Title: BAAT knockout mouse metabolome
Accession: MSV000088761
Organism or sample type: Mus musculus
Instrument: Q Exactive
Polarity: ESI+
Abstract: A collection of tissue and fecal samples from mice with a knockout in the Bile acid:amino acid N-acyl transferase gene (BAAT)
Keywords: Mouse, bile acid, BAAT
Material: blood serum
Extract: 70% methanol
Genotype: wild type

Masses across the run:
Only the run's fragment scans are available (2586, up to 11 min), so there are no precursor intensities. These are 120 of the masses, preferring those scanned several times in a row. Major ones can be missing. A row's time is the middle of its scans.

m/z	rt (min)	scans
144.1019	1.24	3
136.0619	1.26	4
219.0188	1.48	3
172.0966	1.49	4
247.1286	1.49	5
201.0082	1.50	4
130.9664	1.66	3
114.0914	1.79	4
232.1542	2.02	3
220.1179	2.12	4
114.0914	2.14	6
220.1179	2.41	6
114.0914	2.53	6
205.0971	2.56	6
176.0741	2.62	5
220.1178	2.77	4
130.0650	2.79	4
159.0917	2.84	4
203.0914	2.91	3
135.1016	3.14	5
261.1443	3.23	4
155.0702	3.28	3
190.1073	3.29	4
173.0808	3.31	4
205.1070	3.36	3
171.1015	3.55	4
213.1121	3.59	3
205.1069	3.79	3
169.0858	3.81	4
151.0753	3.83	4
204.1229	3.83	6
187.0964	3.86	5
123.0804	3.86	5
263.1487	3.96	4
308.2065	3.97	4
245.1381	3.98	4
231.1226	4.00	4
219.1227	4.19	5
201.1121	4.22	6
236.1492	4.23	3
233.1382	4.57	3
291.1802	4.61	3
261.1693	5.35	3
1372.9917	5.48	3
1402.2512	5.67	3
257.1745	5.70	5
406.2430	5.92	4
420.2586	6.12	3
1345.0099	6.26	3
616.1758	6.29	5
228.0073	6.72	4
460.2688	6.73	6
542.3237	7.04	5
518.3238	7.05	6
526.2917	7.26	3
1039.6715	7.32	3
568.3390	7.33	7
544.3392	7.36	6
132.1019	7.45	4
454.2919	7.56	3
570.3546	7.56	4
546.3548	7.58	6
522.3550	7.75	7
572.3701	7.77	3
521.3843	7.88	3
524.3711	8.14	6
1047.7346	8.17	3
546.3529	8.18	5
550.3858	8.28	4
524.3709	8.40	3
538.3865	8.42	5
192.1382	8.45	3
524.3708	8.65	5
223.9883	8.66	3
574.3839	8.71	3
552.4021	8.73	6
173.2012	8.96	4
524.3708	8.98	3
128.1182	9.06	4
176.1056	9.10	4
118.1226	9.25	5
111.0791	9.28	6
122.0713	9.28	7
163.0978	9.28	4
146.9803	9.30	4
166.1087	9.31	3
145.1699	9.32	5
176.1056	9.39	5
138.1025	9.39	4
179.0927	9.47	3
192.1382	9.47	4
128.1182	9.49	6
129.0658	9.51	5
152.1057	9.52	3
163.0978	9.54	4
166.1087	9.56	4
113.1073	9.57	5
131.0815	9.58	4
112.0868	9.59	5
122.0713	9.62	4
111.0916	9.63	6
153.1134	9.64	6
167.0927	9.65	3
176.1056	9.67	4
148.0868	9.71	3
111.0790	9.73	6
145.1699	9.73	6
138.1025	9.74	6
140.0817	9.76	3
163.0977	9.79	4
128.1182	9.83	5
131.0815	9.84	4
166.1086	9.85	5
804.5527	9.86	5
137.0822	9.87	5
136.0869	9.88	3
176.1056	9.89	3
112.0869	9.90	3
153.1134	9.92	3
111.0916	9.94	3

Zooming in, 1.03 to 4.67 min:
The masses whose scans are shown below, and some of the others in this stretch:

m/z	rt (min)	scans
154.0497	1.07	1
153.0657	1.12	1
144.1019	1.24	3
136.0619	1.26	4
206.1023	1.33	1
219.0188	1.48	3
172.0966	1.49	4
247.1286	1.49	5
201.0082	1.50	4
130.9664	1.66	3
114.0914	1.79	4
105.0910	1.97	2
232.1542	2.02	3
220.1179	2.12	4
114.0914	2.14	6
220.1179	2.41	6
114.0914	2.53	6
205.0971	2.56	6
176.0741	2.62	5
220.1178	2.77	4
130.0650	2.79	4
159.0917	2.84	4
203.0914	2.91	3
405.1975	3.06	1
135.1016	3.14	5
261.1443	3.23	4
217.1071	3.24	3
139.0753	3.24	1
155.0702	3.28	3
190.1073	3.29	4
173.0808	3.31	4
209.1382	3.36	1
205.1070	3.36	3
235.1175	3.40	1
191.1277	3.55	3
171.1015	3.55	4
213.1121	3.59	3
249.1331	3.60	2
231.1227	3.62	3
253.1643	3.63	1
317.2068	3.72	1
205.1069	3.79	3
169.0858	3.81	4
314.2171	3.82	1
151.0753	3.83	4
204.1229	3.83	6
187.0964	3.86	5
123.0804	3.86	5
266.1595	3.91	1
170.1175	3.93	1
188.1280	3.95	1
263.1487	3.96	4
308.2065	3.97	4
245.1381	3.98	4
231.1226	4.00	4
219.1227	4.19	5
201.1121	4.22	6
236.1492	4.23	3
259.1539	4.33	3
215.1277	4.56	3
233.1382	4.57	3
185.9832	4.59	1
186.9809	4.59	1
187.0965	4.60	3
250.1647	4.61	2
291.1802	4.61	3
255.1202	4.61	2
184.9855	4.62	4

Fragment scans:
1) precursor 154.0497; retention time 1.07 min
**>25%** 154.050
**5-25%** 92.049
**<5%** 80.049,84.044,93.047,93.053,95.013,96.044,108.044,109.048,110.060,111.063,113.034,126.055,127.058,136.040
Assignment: Ion C7H8NO3+, likely [M+H]+ of C7H7NO3; structure open.
Fragment ions:
- 80.049: C5H6N+ (loss of C2H2O3)
- 84.044: C4H6NO+ (loss of C3H2O2)
- 92.049: C6H6N+ (loss of CH2O3)
- 95.013: C5H3O2+ (loss of C2H5NO)
- 96.044: C5H6NO+ (loss of C2H2O2)
- 108.044: C6H6NO+ (loss of CH2O2)
- 110.060: C6H8NO+ (loss of CO2)
- 126.055: C6H8NO2+ (loss of CO)
- 136.040: C7H6NO2+ (loss of H2O)
- 154.050: precursor
Chance of each structure for C7H7NO3 [M+H]+:
- 41% 5-Aminosalicylic acid, Nc1ccc(O)c(C(=O)O)c1
- 5% 5-methyl-4-oxo-1H-pyridine-3-carboxylic acid, Cc1c[nH]cc(C(=O)O)c1=O
- 3% 6-hydroxy-5-iminocyclohexa-1,3-diene-1-carboxylic acid, N=C1C=CC=C(C(=O)O)C1O
- 51% other

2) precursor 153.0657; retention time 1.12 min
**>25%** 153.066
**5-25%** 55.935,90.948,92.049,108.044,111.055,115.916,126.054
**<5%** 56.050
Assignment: Ion C7H9N2O2+, likely [M+H]+ of C7H8N2O2; structure open.
Fragment ions:
- 56.050: C3H6N+ (loss of C4H3NO2)
- 92.049: C6H6N+ (loss of CH3NO2)
- 108.044: C6H6NO+ (loss of CH3NO)
- 111.055: C5H7N2O+ (loss of C2H2O)
- 126.054: C6H8NO2+ (loss of HCN)
- 153.066: precursor
Chance of each structure:
- 4% 1-(4-amino-5-imino-2-methylidenefuran-3-yl)ethanone, C=C1OC(=N)C(N)=C1C(C)=O as [M+H]+
- 3% 4-oxo-8-oxa-1-azabicyclo[3.2.1]octane-7-carbonitrile, N#CC1CC2ON1CCC2=O as [M+H]+
- 3% O=c1[nH]oc2c1C(O)CNCC2 as [M+H-H2O]+ (in silico)
- 90% other

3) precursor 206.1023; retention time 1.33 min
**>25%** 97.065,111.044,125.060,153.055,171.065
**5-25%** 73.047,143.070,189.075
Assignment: Ion C8H16NO5+, likely [M+NH4]+ of C8H12O5; structure open.
Fragment ions:
- 97.065: C6H9O+
- 111.044: C6H7O2+
- 125.060: C7H9O2+
- 143.070: C7H11O3+ (loss of CH5NO2)
- 153.055: C8H9O3+ (loss of 2 H2O + NH3)
- 171.065: C8H11O4+ (loss of H2O + NH3)
- 189.075: C8H13O5+ (loss of NH3)

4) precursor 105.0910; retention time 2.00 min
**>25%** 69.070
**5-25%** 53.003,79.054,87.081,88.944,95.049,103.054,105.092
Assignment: Ion C5H13O2+, likely [M+H]+ of C5H12O2; structure open. Likely class: Organooxygen compounds.
Fragment ions:
- 69.070: C5H9+ (loss of 2 H2O)
- 87.081: C5H11O+ (loss of H2O)
- 105.092: precursor

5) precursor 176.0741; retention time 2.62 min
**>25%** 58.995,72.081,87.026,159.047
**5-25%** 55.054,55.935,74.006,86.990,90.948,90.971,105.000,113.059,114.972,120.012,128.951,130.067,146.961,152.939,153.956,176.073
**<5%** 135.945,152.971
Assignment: Ion C7H14NO2S+, likely [M+H]+ of C7H13NO2S; structure open. Likely class: Carboxylic acids and derivatives.
Fragment ions:
- 55.054: C4H7+
- 58.995: C2H3S+
- 72.081: C4H10N+
- 74.006: C2H4NS+
- 86.990: C3H3OS+ (loss of C4H11NO)
- 87.026: C4H7S+ (loss of C3H7NO2)
- 105.000: C3H5O2S+ (loss of C4H9N)
- 113.059: C6H9O2+ (loss of CH5NS)
- 120.012: C3H6NO2S+ (loss of C4H8)
- 159.047: C7H11O2S+ (loss of NH3)
- 176.073: precursor
Chance of each structure for C7H13NO2S [M+H]+:
- 10% 2-propyl-1,3-thiazolidine-4-carboxylic acid, CCCC1NC(C(=O)O)CS1
- 7% 2-propan-2-yl-1,3-thiazolidine-4-carboxylic acid, CC(C)C1NC(C(=O)O)CS1
- 83% other

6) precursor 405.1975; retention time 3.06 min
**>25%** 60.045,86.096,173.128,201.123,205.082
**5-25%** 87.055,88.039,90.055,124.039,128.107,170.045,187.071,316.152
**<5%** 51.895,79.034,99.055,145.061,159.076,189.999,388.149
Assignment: Ion C16H29N4O8+, likely [M+H]+ of C16H28N4O8; structure open. Likely class: Polypeptides.
Fragment ions:
- 60.045: C2H6NO+
- 86.096: C5H12N+
- 87.055: C3H7N2O+
- 88.039: C3H6NO2+
- 90.055: C3H8NO2+
- 124.039: C6H6NO2+
- 128.107: C7H14NO+
- 145.061: C5H9N2O3+
- 170.045: C7H8NO4+
- 173.128: C8H17N2O2+
- 187.071: C7H11N2O4+
- 201.123: C9H17N2O3+
- 205.082: C7H13N2O5+
Chance of each structure for C16H28N4O8 [M+H]+:
- 17% CC(C)CC(NC(=O)C(N)CO)C(=O)NC(CC(=O)O)C(=O)NC(C)C(=O)O (in silico)
- 83% other

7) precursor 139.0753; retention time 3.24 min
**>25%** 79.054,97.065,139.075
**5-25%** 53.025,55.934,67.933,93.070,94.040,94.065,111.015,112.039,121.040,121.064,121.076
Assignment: The ion is C8H11O2+.
Fragment ions:
- 79.054: C6H7+ (loss of C2H4O2)
- 93.070: C7H9+ (loss of CH2O2)
- 97.065: C6H9O+ (loss of C2H2O)
- 121.064: C8H9O+ (loss of H2O)
- 139.075: precursor

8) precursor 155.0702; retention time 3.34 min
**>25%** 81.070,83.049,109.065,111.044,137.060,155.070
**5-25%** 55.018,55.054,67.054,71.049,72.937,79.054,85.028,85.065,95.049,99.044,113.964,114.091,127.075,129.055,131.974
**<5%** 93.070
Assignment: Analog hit: Monomethyl glutaric acid | COC(=O)CCCC(=O)O | [M+H-H2O]+ | delta +26.0157 | +C2H2. Ion formula C8H11O3+. The scaffold is a hypothesis.
Fragment ions:
- 55.018: C3H3O+
- 55.054: C4H7+
- 67.054: C5H7+ (loss of C3H4O3)
- 71.049: C4H7O+ (loss of C4H4O2)
- 79.054: C6H7+ (loss of C2H4O3)
- 81.070: C6H9+ (loss of C2H2O3)
- 83.049: C5H7O+ (loss of C3H4O2)
- 85.028: C4H5O2+ (loss of C4H6O)
- 93.070: C7H9+ (loss of CH2O3)
- 95.049: C6H7O+ (loss of C2H4O2)
- 99.044: C5H7O2+ (loss of C3H4O)
- 109.065: C7H9O+ (loss of CH2O2)
- 111.044: C6H7O2+ (loss of C2H4O)
- 129.055: C6H9O3+ (loss of C2H2)
- 137.060: C8H9O2+ (loss of H2O)
- 155.070: precursor

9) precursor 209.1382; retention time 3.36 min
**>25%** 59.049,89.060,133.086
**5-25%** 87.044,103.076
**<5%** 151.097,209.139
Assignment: Ion C9H21O5+, likely [M+H]+ of C9H20O5; structure open. Likely class: Organooxygen compounds.
Fragment ions:
- 59.049: C3H7O+
- 87.044: C4H7O2+
- 89.060: C4H9O2+
- 103.076: C5H11O2+
- 133.086: C6H13O3+ (loss of C3H8O2)
- 151.097: C6H15O4+ (loss of C3H6O)
- 209.139: precursor
Chance of each structure for C9H20O5 [M+H]+:
- 16% 2-[2-[2-(2-hydroxyethoxy)ethoxy]ethoxy]propan-1-ol, CC(CO)OCCOCCOCCO (in silico)
- 6% COCCOCCOCCOCCO
- 78% other

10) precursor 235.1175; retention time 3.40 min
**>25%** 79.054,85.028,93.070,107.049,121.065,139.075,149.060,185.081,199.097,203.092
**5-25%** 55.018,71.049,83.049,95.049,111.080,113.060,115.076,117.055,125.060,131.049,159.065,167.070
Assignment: Ion C10H19O6+, likely [M+H]+ of C10H18O6; structure open.
Fragment ions:
- 55.018: C3H3O+
- 71.049: C4H7O+
- 79.054: C6H7+
- 83.049: C5H7O+
- 85.028: C4H5O2+
- 93.070: C7H9+
- 95.049: C6H7O+
- 107.049: C7H7O+
- 111.080: C7H11O+
- 113.060: C6H9O2+
- 115.076: C6H11O2+
- 117.055: C5H9O3+
- 121.065: C8H9O+
- 125.060: C7H9O2+
- 131.049: C9H7O+
- 139.075: C8H11O2+
- 149.060: C9H9O2+
- 159.065: C7H11O4+ (loss of C3H8O2)
- 167.070: C9H11O3+
- 185.081: C9H13O4+
- 199.097: C10H15O4+ (loss of 2 H2O)
- 203.092: C9H15O5+ (loss of CH4O)

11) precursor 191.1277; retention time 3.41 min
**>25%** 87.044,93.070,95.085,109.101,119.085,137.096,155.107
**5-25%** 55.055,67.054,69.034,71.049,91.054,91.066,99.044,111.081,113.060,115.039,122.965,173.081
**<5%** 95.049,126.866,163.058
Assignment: Ion C9H19O4+, likely [M+H]+ of C9H18O4; structure open.
Fragment ions:
- 55.055: C4H7+
- 67.054: C5H7+
- 69.034: C4H5O+
- 71.049: C4H7O+
- 87.044: C4H7O2+
- 91.054: C7H7+
- 93.070: C7H9+
- 95.049: C6H7O+
- 95.085: C7H11+
- 99.044: C5H7O2+
- 109.101: C8H13+
- 111.081: C7H11O+
- 113.060: C6H9O2+
- 119.085: C9H11+
- 137.096: C9H13O+ (loss of 3 H2O)
- 155.107: C9H15O2+ (loss of 2 H2O)

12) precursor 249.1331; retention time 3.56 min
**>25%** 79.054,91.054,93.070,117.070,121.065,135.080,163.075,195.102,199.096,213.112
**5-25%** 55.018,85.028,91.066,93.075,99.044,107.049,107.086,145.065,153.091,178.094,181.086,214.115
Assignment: Ion C11H21O6+, likely [M+H]+ of C11H20O6; structure open.
Fragment ions:
- 55.018: C3H3O+
- 79.054: C6H7+
- 85.028: C4H5O2+
- 91.054: C7H7+
- 93.070: C7H9+
- 99.044: C5H7O2+
- 107.049: C7H7O+
- 107.086: C8H11+
- 117.070: C9H9+
- 121.065: C8H9O+
- 135.080: C9H11O+
- 145.065: C10H9O+
- 153.091: C9H13O2+
- 163.075: C10H11O2+
- 181.086: C10H13O3+
- 195.102: C11H15O3+ (loss of 3 H2O)
- 199.096: C10H15O4+
- 213.112: C11H17O4+ (loss of 2 H2O)

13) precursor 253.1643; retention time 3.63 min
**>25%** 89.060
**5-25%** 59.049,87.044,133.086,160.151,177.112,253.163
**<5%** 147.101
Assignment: Ion C11H25O6+, likely [M+H]+ of C11H24O6; structure open. Likely class: Organooxygen compounds.
Fragment ions:
- 59.049: C3H7O+
- 87.044: C4H7O2+
- 89.060: C4H9O2+
- 133.086: C6H13O3+
- 147.101: C7H15O3+
- 177.112: C8H17O4+ (loss of C3H8O2)
- 253.163: precursor
Chance of each structure for C11H24O6 [M+H]+:
- 11% CC(CO)OCCOCCOCCOCCO (in silico)
- 89% other

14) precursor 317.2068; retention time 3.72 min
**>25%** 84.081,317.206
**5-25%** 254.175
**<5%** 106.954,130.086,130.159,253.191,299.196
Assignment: Ion C15H29N2O5+, likely [M+H]+ of C15H28N2O5; structure open. Likely class: Carboxylic acids and derivatives.
Fragment ions:
- 84.081: C5H10N+
- 130.086: C6H12NO2+
- 254.175: C14H24NO3+ (loss of CH5NO2)
- 317.206: precursor
Chance of each structure for C15H28N2O5 [M+H]+:
- 34% 9-[[(5S)-5-amino-5-carboxypentyl]amino]-9-oxononanoic acid, NC(CCCCNC(=O)CCCCCCCC(=O)O)C(=O)O
- 13% 9-[[(1S)-5-amino-1-carboxypentyl]amino]-9-oxononanoic acid, NCCCCC(NC(=O)CCCCCCCC(=O)O)C(=O)O (in silico)
- 53% other

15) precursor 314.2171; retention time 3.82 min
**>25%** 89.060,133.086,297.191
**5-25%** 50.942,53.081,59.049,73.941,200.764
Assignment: Ion C13H32NO7+, likely [M+NH4]+ of C13H28O7; structure open. Likely class: Organooxygen compounds.
Fragment ions:
- 59.049: C3H7O+
- 89.060: C4H9O2+
- 133.086: C6H13O3+
- 297.191: C13H29O7+ (loss of NH3)

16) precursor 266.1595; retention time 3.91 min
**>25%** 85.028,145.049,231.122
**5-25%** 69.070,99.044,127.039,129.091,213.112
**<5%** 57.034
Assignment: Ion C11H24NO6+, likely [M+NH4]+ of C11H20O6; structure open.
Fragment ions:
- 57.034: C3H5O+
- 69.070: C5H9+
- 85.028: C4H5O2+
- 99.044: C5H7O2+
- 127.039: C6H7O3+
- 129.091: C7H13O2+
- 145.049: C6H9O4+
- 213.112: C11H17O4+ (loss of 2 H2O + NH3)
- 231.122: C11H19O5+ (loss of H2O + NH3)

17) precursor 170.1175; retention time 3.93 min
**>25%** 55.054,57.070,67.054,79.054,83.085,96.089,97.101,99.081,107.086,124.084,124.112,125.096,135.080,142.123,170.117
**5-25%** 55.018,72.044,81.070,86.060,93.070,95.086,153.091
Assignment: The ion is C9H16NO2+.
Fragment ions:
- 55.018: C3H3O+
- 55.054: C4H7+
- 57.070: C4H9+
- 67.054: C5H7+
- 72.044: C3H6NO+ (loss of C6H10O)
- 79.054: C6H7+ (loss of C3H9NO2)
- 81.070: C6H9+ (loss of C3H7NO2)
- 83.085: C6H11+ (loss of C3H5NO2)
- 86.060: C4H8NO+ (loss of C5H8O)
- 93.070: C7H9+ (loss of C2H7NO2)
- 95.086: C7H11+ (loss of C2H5NO2)
- 97.101: C7H13+ (loss of C2H3NO2)
- 99.081: C6H11O+ (loss of C3H5NO)
- 107.086: C8H11+ (loss of CH5NO2)
- 124.112: C8H14N+ (loss of CH2O2)
- 125.096: C8H13O+ (loss of CH3NO)
- 135.080: C9H11O+ (loss of H2O + NH3)
- 142.123: C8H16NO+ (loss of CO)
- 153.091: C9H13O2+ (loss of NH3)
- 170.117: precursor

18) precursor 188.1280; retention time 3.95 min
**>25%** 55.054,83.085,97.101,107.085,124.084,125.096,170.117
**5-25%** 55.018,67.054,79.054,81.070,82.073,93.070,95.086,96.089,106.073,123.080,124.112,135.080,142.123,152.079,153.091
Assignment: The ion is C9H18NO3+. Likely class: Fatty Acyls.
Fragment ions:
- 55.018: C3H3O+
- 55.054: C4H7+
- 67.054: C5H7+
- 79.054: C6H7+
- 81.070: C6H9+
- 83.085: C6H11+
- 93.070: C7H9+
- 95.086: C7H11+ (loss of C2H7NO3)
- 97.101: C7H13+ (loss of C2H5NO3)
- 107.085: C8H11+
- 123.080: C8H11O+
- 124.112: C8H14N+ (loss of CH2O2 + H2O)
- 125.096: C8H13O+ (loss of CH5NO2)
- 135.080: C9H11O+ (loss of 2 H2O + NH3)
- 142.123: C8H16NO+ (loss of CH2O2)
- 153.091: C9H13O2+ (loss of H2O + NH3)
- 170.117: C9H16NO2+ (loss of H2O)

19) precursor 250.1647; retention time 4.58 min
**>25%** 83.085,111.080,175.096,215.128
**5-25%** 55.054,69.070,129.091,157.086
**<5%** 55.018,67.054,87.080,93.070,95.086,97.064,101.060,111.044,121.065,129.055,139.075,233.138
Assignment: [M+NH4]+ of C11H20O5; best candidate, uncertain: 8-(3-hydroxypropoxy)-8-oxooctanoic acid, O=C(O)CCCCCCC(=O)OCCCO.
Fragment ions:
- 55.054: C4H7+
- 69.070: C5H9+
- 83.085: C6H11+
- 111.080: C7H11O+
- 129.091: C7H13O2+
- 139.075: C8H11O2+
- 157.086: C8H13O3+
- 175.096: C8H15O4+ (loss of C3H9NO)
- 215.128: C11H19O4+ (loss of H2O + NH3)
Chance of each structure for C11H20O5 [M+NH4]+:
- 53% 8-(3-hydroxypropoxy)-8-oxooctanoic acid, O=C(O)CCCCCCC(=O)OCCCO
- 7% CC(O)COC(=O)CCCCCCC(=O)O (in silico)
- 40% other

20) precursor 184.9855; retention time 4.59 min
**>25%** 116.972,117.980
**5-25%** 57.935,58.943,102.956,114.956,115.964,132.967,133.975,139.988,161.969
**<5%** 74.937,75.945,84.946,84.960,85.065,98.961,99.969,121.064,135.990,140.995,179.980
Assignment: Reads as inorganic or metal-containing ion.

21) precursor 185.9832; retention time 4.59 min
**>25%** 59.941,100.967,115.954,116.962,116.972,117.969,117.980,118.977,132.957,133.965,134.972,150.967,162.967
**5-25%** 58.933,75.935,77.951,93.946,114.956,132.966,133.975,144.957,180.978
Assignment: Reads as inorganic or metal-containing ion.

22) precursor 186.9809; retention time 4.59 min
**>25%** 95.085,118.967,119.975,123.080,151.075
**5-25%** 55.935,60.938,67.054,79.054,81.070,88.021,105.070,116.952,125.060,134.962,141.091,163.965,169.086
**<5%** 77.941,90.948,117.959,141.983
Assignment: Reads as inorganic or metal-containing ion. A better scan would help confirm this.

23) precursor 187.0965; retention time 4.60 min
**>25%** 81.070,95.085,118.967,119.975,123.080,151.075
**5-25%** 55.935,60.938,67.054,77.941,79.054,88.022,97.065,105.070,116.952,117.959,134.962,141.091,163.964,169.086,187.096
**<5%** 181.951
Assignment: Ion C9H15O4+, likely [M+H]+ of C9H14O4; structure open.
Fragment ions:
- 67.054: C5H7+
- 79.054: C6H7+
- 81.070: C6H9+
- 95.085: C7H11+ (loss of C2H4O4)
- 97.065: C6H9O+ (loss of C3H6O3)
- 105.070: C8H9+
- 123.080: C8H11O+ (loss of CH2O2 + H2O)
- 141.091: C8H13O2+ (loss of CH2O2)
- 151.075: C9H11O2+ (loss of 2 H2O)
- 169.086: C9H13O3+ (loss of H2O)
- 187.096: precursor

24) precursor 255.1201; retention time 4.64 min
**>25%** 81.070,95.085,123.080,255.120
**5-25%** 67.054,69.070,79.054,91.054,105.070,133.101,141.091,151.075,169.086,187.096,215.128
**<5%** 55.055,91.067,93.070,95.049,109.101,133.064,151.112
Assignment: Appears at about the same time as scan 19, and together they fit one molecule, C11H20O5, as [M+NH4]+ there and [M+Na]+ here. Tentatively 8-(3-hydroxypropoxy)-8-oxooctanoic acid, O=C(O)CCCCCCC(=O)OCCCO or a related isomer (C11H20O5, [M+Na]+). This ion alone may not settle the call.
Fragment ions:
- 67.054: C5H7+
- 69.070: C5H9+
- 79.054: C6H7+
- 81.070: C6H9+
- 91.054: C7H7+
- 93.070: C7H9+
- 95.049: C6H7O+
- 95.085: C7H11+
- 105.070: C8H9+
- 109.101: C8H13+
- 123.080: C8H11O+
- 133.101: C10H13+
- 141.091: C8H13O2+
- 151.075: C9H11O2+
- 151.112: C10H15O+
- 169.086: C9H13O3+
- 187.096: C9H15O4+ (loss of C2H5NaO)
- 215.128: C11H19O4+ (loss of HNaO)
- 255.120: precursor

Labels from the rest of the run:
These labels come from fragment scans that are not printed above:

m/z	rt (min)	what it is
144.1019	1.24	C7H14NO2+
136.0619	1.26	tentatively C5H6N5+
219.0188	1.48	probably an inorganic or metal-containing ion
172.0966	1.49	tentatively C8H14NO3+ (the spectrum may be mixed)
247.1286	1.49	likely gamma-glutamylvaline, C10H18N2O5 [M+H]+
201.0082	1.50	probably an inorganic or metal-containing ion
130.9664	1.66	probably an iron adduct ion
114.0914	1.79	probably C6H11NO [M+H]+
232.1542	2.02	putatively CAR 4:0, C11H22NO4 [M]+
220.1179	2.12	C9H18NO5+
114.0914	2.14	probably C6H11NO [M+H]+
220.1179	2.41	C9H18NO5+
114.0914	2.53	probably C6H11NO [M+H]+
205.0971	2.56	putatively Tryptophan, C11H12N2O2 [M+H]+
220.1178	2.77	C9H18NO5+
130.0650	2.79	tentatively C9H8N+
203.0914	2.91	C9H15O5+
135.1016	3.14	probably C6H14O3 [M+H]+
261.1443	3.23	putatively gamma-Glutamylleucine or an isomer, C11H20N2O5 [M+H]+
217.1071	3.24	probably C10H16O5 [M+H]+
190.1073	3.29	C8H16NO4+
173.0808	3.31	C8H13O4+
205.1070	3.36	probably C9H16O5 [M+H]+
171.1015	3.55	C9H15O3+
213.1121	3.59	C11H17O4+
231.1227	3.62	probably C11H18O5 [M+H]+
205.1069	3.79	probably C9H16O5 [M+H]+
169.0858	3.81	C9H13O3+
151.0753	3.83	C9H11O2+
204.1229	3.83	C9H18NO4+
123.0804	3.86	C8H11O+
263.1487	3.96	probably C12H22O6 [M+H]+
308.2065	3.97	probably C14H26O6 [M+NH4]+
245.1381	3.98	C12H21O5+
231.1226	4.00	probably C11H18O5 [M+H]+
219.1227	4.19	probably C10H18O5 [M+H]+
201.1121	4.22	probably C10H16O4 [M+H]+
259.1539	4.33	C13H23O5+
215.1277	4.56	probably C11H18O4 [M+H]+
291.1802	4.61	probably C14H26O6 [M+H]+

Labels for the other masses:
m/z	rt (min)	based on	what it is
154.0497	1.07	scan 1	probably C7H7NO3 [M+H]+
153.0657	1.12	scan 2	probably C7H8N2O2 [M+H]+
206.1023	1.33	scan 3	probably C8H12O5 [M+NH4]+
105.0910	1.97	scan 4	probably C5H12O2 [M+H]+
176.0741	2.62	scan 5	probably C7H13NO2S [M+H]+
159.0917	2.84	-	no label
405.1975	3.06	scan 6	probably C16H28N4O8 [M+H]+
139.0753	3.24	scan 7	C8H11O2+
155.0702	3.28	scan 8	C8H11O3+
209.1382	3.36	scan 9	probably C9H20O5 [M+H]+
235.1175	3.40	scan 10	probably C10H18O6 [M+H]+
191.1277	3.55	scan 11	probably C9H18O4 [M+H]+
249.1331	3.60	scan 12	probably C11H20O6 [M+H]+
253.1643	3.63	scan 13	probably C11H24O6 [M+H]+
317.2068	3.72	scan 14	probably C15H28N2O5 [M+H]+
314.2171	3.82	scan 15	probably C13H28O7 [M+NH4]+
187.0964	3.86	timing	probably [M+H-H2O]+ of the molecule that gives 205.1069 (C9H16O5)
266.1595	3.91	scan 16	probably C11H20O6 [M+NH4]+
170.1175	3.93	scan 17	C9H16NO2+
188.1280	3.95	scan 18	C9H18NO3+
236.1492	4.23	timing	probably [M+NH4]+ of the molecule that gives 219.1227 (C10H18O5)
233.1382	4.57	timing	probably [M+H]+ of the molecule that gives 250.1647 (tentatively 8-(3-hydroxypropoxy)-8-oxooctanoic acid)
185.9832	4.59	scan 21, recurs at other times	probably an inorganic or metal-containing ion (perhaps background, or a peak's tail)
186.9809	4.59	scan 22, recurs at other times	probably an inorganic or metal-containing ion (perhaps background, or a peak's tail)
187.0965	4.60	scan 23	probably C9H14O4 [M+H]+
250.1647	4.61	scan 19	tentatively 8-(3-hydroxypropoxy)-8-oxooctanoic acid, C11H20O5 [M+NH4]+
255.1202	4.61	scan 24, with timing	probably [M+Na]+ of the molecule that gives 250.1647 (tentatively 8-(3-hydroxypropoxy)-8-oxooctanoic acid)
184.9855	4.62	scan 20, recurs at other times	probably an inorganic or metal-containing ion (perhaps background, or a peak's tail)

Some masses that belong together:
- At 3.79 min, 2 masses probably come from one molecule, C9H16O5: 205.1069 [M+H]+ and 187.0964 [M+H-H2O]+.
- At 4.19 min, 2 masses probably come from one molecule, C10H18O5: 219.1227 [M+H]+ and 236.1492 [M+NH4]+.
- At 4.61 min, 3 masses probably come from one molecule, tentatively 8-(3-hydroxypropoxy)-8-oxooctanoic acid (C11H20O5): 250.1647 [M+NH4]+, 233.1382 [M+H]+ and 255.1202 [M+Na]+.